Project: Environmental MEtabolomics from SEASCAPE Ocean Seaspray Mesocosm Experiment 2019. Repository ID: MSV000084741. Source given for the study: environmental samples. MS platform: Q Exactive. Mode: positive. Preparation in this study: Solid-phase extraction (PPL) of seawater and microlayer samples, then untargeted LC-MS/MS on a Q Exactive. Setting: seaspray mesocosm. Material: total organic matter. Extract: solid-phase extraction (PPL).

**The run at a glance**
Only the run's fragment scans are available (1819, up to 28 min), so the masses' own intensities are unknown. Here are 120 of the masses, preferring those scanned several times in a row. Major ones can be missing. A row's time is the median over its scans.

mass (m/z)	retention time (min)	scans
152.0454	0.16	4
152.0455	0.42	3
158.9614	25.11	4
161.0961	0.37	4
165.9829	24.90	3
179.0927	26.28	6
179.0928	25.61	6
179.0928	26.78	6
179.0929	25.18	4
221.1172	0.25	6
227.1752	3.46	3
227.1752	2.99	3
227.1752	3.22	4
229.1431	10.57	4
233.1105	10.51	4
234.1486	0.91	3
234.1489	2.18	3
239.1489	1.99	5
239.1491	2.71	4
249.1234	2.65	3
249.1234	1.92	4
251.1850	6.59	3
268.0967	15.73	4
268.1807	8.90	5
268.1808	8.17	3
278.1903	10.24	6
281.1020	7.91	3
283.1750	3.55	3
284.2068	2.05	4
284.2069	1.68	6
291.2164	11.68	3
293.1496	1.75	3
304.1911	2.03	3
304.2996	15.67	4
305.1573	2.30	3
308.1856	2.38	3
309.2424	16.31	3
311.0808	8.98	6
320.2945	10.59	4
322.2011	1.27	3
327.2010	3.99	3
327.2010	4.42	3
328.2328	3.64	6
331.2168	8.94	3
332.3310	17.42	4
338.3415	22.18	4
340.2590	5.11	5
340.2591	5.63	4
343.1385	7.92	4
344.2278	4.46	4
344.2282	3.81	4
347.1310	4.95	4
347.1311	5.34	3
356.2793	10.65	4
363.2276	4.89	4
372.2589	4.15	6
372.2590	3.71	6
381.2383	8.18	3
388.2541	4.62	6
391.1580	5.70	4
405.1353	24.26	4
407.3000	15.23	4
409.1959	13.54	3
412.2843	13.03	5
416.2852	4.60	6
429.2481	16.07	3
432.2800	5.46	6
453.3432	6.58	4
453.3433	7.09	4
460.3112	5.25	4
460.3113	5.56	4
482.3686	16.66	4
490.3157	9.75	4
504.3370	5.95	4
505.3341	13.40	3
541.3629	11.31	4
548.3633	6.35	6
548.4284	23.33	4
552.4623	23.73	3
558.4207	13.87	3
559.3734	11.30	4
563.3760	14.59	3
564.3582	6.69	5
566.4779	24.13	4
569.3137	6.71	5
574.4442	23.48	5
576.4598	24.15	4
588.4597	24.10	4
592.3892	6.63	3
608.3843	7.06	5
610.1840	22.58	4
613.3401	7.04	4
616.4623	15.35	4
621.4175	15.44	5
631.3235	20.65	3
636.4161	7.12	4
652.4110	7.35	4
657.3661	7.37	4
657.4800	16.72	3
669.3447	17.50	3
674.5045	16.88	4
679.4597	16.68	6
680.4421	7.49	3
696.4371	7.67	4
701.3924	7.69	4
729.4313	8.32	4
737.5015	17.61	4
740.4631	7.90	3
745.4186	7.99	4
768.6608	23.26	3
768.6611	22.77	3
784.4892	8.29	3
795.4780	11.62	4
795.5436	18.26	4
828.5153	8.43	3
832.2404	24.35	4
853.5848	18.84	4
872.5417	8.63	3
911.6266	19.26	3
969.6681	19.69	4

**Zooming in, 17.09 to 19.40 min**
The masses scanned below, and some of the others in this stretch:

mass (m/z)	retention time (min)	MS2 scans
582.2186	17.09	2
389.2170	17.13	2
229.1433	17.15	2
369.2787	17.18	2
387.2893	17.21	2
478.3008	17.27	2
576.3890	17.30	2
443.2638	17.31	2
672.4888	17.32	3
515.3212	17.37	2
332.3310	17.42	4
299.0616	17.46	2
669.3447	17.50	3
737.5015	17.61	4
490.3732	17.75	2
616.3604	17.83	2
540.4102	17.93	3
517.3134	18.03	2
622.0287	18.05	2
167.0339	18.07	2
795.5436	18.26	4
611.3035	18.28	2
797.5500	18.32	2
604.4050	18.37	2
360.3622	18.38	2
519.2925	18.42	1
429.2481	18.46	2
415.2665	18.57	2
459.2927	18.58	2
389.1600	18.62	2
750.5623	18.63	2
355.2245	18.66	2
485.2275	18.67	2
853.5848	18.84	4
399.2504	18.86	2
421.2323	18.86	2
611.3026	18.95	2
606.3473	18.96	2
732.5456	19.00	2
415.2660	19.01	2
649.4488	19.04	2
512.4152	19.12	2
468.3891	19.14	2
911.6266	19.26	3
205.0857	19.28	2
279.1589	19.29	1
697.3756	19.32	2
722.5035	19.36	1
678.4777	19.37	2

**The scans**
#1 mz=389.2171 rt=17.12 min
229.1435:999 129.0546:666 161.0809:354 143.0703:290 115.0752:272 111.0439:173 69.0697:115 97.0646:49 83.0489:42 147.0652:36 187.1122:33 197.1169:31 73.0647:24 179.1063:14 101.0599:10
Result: Fragment formulas: 229.1435 C12H21O4+, 129.0546 C6H9O3+. Likely formula C19H32O8 ([M+H]+, ion C19H33O8+). Estimated probability 0.99.

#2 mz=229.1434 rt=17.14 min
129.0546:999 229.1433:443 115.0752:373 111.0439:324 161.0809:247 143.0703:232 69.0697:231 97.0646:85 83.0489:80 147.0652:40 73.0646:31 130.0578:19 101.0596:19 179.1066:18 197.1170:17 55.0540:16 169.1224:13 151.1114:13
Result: Composition C12H21O4+; not identified further. Estimated probability 0.99.

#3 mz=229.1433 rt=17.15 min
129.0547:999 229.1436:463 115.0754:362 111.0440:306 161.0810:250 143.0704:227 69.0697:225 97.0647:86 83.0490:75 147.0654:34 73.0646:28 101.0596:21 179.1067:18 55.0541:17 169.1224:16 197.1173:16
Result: Composition C12H21O4+; not identified further. Estimated probability 0.99.

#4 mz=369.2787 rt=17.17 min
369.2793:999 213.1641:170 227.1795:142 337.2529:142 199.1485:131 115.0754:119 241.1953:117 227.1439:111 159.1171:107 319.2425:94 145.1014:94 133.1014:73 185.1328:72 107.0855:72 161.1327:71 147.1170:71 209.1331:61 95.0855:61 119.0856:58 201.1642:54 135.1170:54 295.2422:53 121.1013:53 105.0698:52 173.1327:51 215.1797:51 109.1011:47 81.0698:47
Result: Fragments: 227.1795 C17H23+, 213.1641 C16H21+. Composition C25H37O2+; not identified further. Estimated probability 1.00. Likely class: Steroids and steroid derivatives.

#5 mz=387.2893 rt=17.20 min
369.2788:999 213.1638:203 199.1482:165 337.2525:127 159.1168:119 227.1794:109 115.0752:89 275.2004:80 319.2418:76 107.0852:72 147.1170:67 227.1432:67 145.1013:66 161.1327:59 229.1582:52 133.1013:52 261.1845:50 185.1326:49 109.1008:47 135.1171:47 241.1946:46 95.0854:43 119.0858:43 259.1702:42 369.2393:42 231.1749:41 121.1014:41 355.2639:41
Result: Composition C25H39O3+; not identified further. Estimated probability 1.00. Likely class: Steroids and steroid derivatives.

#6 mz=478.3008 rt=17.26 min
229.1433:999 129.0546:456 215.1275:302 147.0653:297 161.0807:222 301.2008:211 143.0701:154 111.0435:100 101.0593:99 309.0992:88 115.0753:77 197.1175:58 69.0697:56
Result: Likely formula C23H40O9 ([M+NH4]+, ion C23H44NO9+). Estimated probability 0.99.

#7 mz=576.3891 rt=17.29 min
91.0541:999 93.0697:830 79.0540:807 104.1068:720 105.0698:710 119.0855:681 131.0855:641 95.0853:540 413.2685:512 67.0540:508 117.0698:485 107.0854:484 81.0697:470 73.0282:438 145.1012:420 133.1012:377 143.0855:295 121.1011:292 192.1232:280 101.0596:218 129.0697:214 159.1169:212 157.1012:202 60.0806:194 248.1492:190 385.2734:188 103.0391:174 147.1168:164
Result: Composition C33H54NO7+; not identified further. Estimated probability 0.91.

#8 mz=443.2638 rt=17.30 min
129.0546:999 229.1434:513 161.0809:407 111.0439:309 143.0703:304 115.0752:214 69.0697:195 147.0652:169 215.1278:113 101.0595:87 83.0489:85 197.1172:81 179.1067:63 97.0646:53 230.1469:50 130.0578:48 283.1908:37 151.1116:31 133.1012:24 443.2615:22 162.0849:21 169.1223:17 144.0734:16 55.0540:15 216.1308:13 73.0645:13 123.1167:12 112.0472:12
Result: Appears at about the same time as scan 6, and the two masses fit one molecule, C23H40O9, as [M+NH4]+ there and [M+H-H2O]+ here. So this ion is probably C23H39O8+.

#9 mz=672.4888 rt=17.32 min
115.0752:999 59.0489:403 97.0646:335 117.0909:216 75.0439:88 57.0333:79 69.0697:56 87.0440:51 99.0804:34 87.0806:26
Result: Fragments: 117.0909 C6H13O2+, 115.0752 C6H11O2+, 97.0646 C6H9O+, 75.0439 C3H7O2+, 59.0489 C3H7O+, 57.0333 C3H5O+. Likely formula C33H66O12 ([M+NH4]+, ion C33H70NO12+). Estimated probability 0.95. Likely class: Organooxygen compounds.
Ranked candidates:
  15% CC(O)COC(C)COC(C)COC(C)COC(C)COC(C)COC(C)COC(C)COC(C)COC(C)COCC1CO1 as [M+NH4]+ (in silico)
  13% CC(O)COC(C)COC(C)COCCN(CCOCC(C)OCC(C)OCC(C)O)CCOC(C)COC(C)COC(C)CO as [M+H]+
  72% none of these

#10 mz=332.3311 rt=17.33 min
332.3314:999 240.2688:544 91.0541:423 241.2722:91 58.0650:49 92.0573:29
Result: [M]+ of C23H42N: Benzyl-dimethyl-tetradecylammonium, CCCCCCCCCCCCCC[N+](C)(C)Cc1ccccc1, or an isomer much like it. Estimated probability 0.97. Likely class: Benzene and substituted derivatives.

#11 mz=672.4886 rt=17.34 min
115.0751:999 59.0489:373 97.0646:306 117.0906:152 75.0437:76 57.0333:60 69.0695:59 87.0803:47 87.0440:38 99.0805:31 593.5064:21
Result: Likely formula C33H66O12 ([M+NH4]+, ion C33H70NO12+). Estimated probability 0.95. Likely class: Organooxygen compounds.
Ranked candidates:
  15% CC(O)COC(C)COC(C)COC(C)COC(C)COC(C)COC(C)COC(C)COC(C)COC(C)COCC1CO1 as [M+NH4]+ (in silico)
  13% CC(O)COC(C)COC(C)COCCN(CCOCC(C)OCC(C)OCC(C)O)CCOC(C)COC(C)COC(C)CO as [M+H]+
  72% none of these

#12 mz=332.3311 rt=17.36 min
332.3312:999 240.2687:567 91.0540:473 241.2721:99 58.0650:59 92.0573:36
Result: [M]+ of C23H42N: Benzyl-dimethyl-tetradecylammonium, CCCCCCCCCCCCCC[N+](C)(C)Cc1ccccc1, or an isomer much like it. Estimated probability 0.97. Likely class: Benzene and substituted derivatives.

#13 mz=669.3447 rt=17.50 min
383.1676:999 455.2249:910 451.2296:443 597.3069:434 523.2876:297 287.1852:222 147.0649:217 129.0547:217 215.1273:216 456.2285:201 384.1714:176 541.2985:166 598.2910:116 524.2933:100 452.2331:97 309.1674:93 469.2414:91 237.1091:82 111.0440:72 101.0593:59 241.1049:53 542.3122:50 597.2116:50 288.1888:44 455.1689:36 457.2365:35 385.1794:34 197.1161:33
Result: Assigned ions: 523.2876 C26H44NaO9+, 455.2249 C21H36NaO9+, 451.2296 C22H36NaO8+, 383.1676 C17H28NaO8+. Likely formula C32H54O13 ([M+Na]+, ion C32H54NaO13+). Estimated probability 0.94.

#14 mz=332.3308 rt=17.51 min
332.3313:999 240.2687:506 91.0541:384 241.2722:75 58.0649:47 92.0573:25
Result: Composition C23H42N+; not identified further. Estimated probability 1.00. Likely class: Benzene and substituted derivatives.

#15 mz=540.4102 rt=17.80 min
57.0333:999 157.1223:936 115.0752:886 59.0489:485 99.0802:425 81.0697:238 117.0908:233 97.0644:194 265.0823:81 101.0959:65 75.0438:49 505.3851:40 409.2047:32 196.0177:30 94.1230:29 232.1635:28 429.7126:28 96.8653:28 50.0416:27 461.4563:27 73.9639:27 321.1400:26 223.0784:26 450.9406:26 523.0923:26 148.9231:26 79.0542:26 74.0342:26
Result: Fragment formulas: 157.1223 C9H17O2+, 115.0752 C6H11O2+, 59.0489 C3H7O+, 57.0333 C3H5O+. Likely formula C27H54O9 ([M+NH4]+, ion C27H58NO9+). Estimated probability 0.90. Likely class: Organooxygen compounds.
Ranked candidates for C27H54O9 [M+NH4]+:
  19% C=CCOCC(C)OCC(C)OCC(C)OCC(C)OCC(C)OCC(C)OCC(C)OCC(C)O (in silico)
  3% C=CCOC(C)COC(C)COC(C)COC(C)COC(C)COC(C)COC(C)COC(C)CO (in silico)
  78% none of these

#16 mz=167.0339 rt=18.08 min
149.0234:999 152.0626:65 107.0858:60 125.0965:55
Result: Likely formula C8H6O4 ([M+H]+, ion C8H7O4+). Estimated probability 0.96.
Ranked candidates for C8H6O4 [M+H]+:
  7% Terephthalic acid, O=C(O)c1ccc(C(=O)O)cc1
  6% 2-methyl-5-oxo-3-(2-oxoethenyl)penta-2,4-dienoic acid, CC(C(=O)O)=C(C=C=O)C=C=O
  87% none of these

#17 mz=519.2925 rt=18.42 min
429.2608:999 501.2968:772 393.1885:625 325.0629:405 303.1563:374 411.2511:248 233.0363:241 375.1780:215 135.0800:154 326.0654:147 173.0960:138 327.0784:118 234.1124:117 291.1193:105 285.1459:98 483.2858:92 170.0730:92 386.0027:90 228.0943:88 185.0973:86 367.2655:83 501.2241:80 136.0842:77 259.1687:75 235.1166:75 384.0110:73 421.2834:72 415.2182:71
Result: Fragments: 429.2608 C24H38NaO5+, 393.1885 C19H30NaO7+, 303.1563 C16H24NaO4+. Best ion formula, uncertain: C27H44NaO8+. Estimated probability 0.57.

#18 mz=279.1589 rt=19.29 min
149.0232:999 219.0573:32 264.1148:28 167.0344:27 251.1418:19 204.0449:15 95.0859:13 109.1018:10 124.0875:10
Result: [M+H]+ of C16H22O4; a weak lead is Dibutyl phthalate, CCCCOC(=O)c1ccccc1C(=O)OCCCC or something close to it. Estimated probability 0.50. Likely class: Benzene and substituted derivatives.

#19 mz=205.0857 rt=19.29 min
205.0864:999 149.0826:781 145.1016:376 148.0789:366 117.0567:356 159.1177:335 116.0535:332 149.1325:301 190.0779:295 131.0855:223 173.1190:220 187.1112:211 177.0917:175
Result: Losses from the precursor: CO to 177.0917, C2H2O3 to 131.0855. Best ion formula, uncertain: C12H13O3+. A better scan would help confirm this.

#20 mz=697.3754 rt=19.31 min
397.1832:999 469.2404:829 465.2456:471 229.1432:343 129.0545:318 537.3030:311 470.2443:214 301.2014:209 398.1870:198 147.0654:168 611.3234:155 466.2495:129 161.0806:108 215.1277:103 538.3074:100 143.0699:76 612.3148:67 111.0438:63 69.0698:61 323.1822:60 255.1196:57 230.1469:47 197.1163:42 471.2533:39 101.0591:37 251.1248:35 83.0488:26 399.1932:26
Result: Best ion formula, uncertain: C34H58NaO13+. Estimated probability 0.59.

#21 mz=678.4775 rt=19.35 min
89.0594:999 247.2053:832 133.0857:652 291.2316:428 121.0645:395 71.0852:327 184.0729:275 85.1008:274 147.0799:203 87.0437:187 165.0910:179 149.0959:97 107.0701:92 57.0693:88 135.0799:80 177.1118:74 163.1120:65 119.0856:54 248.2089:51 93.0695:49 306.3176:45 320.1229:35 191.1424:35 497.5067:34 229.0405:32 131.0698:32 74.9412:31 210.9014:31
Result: Peaks explained: 247.2053 C17H27O+, 89.0594 C4H9O2+. Likely formula C35H64O11 ([M+NH4]+, ion C35H68NO11+). Estimated probability 0.97. Likely class: Phenol ethers.
Ranked candidates for C35H64O11 [M+NH4]+:
  29% CCCCCCCCCc1ccc(OCCOCCOCCOCCOCCOCCOCCOCCOCCOCCO)cc1
  14% CCCCCCC(C)(C)c1ccc(OCCOCCOCCOCCOCCOCCOCCOCCOCCOCCO)cc1
  6% CC(C)C(C)CC(C)(C)c1ccc(OCCOCCOCCOCCOCCOCCOCCOCCOCCOCCO)cc1
  3% CC(C)CCCCCCc1ccc(OCCOCCOCCOCCOCCOCCOCCOCCOCCOCCO)cc1
  48% none of these

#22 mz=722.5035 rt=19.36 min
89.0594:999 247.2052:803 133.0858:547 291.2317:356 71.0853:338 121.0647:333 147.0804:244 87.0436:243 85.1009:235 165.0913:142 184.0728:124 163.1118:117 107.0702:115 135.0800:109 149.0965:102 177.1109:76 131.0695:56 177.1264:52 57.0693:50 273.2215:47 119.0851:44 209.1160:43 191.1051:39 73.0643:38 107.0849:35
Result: [M+NH4]+ of C37H68O12; a weak lead is CCCCCCCCCc1ccc(OCCOCCOCCOCCOCCOCCOCCOCCOCCOCCOCCO)cc1 or something close to it. Estimated probability 0.53. Likely class: Phenol ethers.
Ranked candidates for C37H68O12 [M+NH4]+:
  37% CCCCCCCCCc1ccc(OCCOCCOCCOCCOCCOCCOCCOCCOCCOCCOCCO)cc1
  11% CCCCCCC(C)(C)c1ccc(OCCOCCOCCOCCOCCOCCOCCOCCOCCOCCOCCO)cc1
  6% CCC(C)CCC(CC)c1ccc(OCCOCCOCCOCCOCCOCCOCCOCCOCCOCCOCCO)cc1
  46% none of these

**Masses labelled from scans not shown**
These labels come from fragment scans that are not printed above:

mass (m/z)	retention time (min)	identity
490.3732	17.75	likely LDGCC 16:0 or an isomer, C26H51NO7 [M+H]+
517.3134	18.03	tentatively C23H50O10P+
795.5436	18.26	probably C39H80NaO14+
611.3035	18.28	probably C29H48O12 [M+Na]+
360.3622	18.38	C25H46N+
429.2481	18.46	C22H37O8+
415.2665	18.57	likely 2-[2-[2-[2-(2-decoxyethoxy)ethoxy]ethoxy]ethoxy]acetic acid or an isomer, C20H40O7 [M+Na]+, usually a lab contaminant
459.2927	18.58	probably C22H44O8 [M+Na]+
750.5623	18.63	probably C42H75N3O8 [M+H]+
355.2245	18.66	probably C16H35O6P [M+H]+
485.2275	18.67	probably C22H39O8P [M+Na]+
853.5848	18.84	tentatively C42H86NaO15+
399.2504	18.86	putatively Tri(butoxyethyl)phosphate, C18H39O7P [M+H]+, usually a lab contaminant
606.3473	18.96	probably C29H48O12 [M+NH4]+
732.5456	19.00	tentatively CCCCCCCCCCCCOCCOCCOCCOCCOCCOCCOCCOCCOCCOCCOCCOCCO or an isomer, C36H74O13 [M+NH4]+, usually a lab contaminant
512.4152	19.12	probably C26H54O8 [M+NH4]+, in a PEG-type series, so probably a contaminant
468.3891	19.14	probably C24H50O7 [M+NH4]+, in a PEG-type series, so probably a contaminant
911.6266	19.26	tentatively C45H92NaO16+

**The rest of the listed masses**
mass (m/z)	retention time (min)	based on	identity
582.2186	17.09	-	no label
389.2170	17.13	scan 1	probably C19H32O8 [M+H]+
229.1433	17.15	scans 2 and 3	C12H21O4+
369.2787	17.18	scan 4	C25H37O2+
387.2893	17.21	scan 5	C25H39O3+
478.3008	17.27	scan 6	probably C23H40O9 [M+NH4]+
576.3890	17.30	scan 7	C33H54NO7+
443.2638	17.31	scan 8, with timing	probably [M+H-H2O]+ of the molecule that gives 478.3008 (C23H40O9)
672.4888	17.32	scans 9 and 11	probably C33H66O12 [M+NH4]+
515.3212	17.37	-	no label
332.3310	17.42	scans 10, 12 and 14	Benzyl-dimethyl-tetradecylammonium or an isomer, C23H42N [M]+, usually a lab contaminant
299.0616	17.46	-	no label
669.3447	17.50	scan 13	probably C32H54O13 [M+Na]+
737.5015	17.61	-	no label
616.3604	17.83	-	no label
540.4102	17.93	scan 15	probably C27H54O9 [M+NH4]+
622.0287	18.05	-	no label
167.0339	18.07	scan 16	probably C8H6O4 [M+H]+
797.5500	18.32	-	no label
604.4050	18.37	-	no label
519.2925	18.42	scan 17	tentatively C27H44NaO8+
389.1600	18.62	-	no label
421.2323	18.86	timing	probably [M+Na]+ of the molecule that gives 399.2504 (putatively Tri(butoxyethyl)phosphate), usually a lab contaminant
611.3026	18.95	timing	probably [M+Na]+ of the molecule that gives 606.3473 (C29H48O12)
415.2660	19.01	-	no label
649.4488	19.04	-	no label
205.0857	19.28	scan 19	tentatively C12H13O3+
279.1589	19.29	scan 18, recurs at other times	tentatively Dibutyl phthalate or an isomer, C16H22O4 [M+H]+, usually a lab contaminant (perhaps background, or a peak's tail)
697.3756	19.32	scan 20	tentatively C34H58NaO13+
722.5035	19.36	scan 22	tentatively CCCCCCCCCc1ccc(OCCOCCOCCOCCOCCOCCOCCOCCOCCOCCOCCO)cc1 or an isomer, C37H68O12 [M+NH4]+, usually a lab contaminant
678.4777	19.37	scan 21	probably C35H64O11 [M+NH4]+

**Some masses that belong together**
- At 17.27 min, 2 masses probably come from one molecule, C23H40O9: 478.3008 [M+NH4]+ and 443.2638 [M+H-H2O]+.
- At 18.86 min, 2 masses probably come from one molecule, putatively Tri(butoxyethyl)phosphate (C18H39O7P), usually a lab contaminant: 399.2504 [M+H]+ and 421.2323 [M+Na]+.
- At 18.96 min, 2 masses probably come from one molecule, C29H48O12: 606.3473 [M+NH4]+ and 611.3026 [M+Na]+.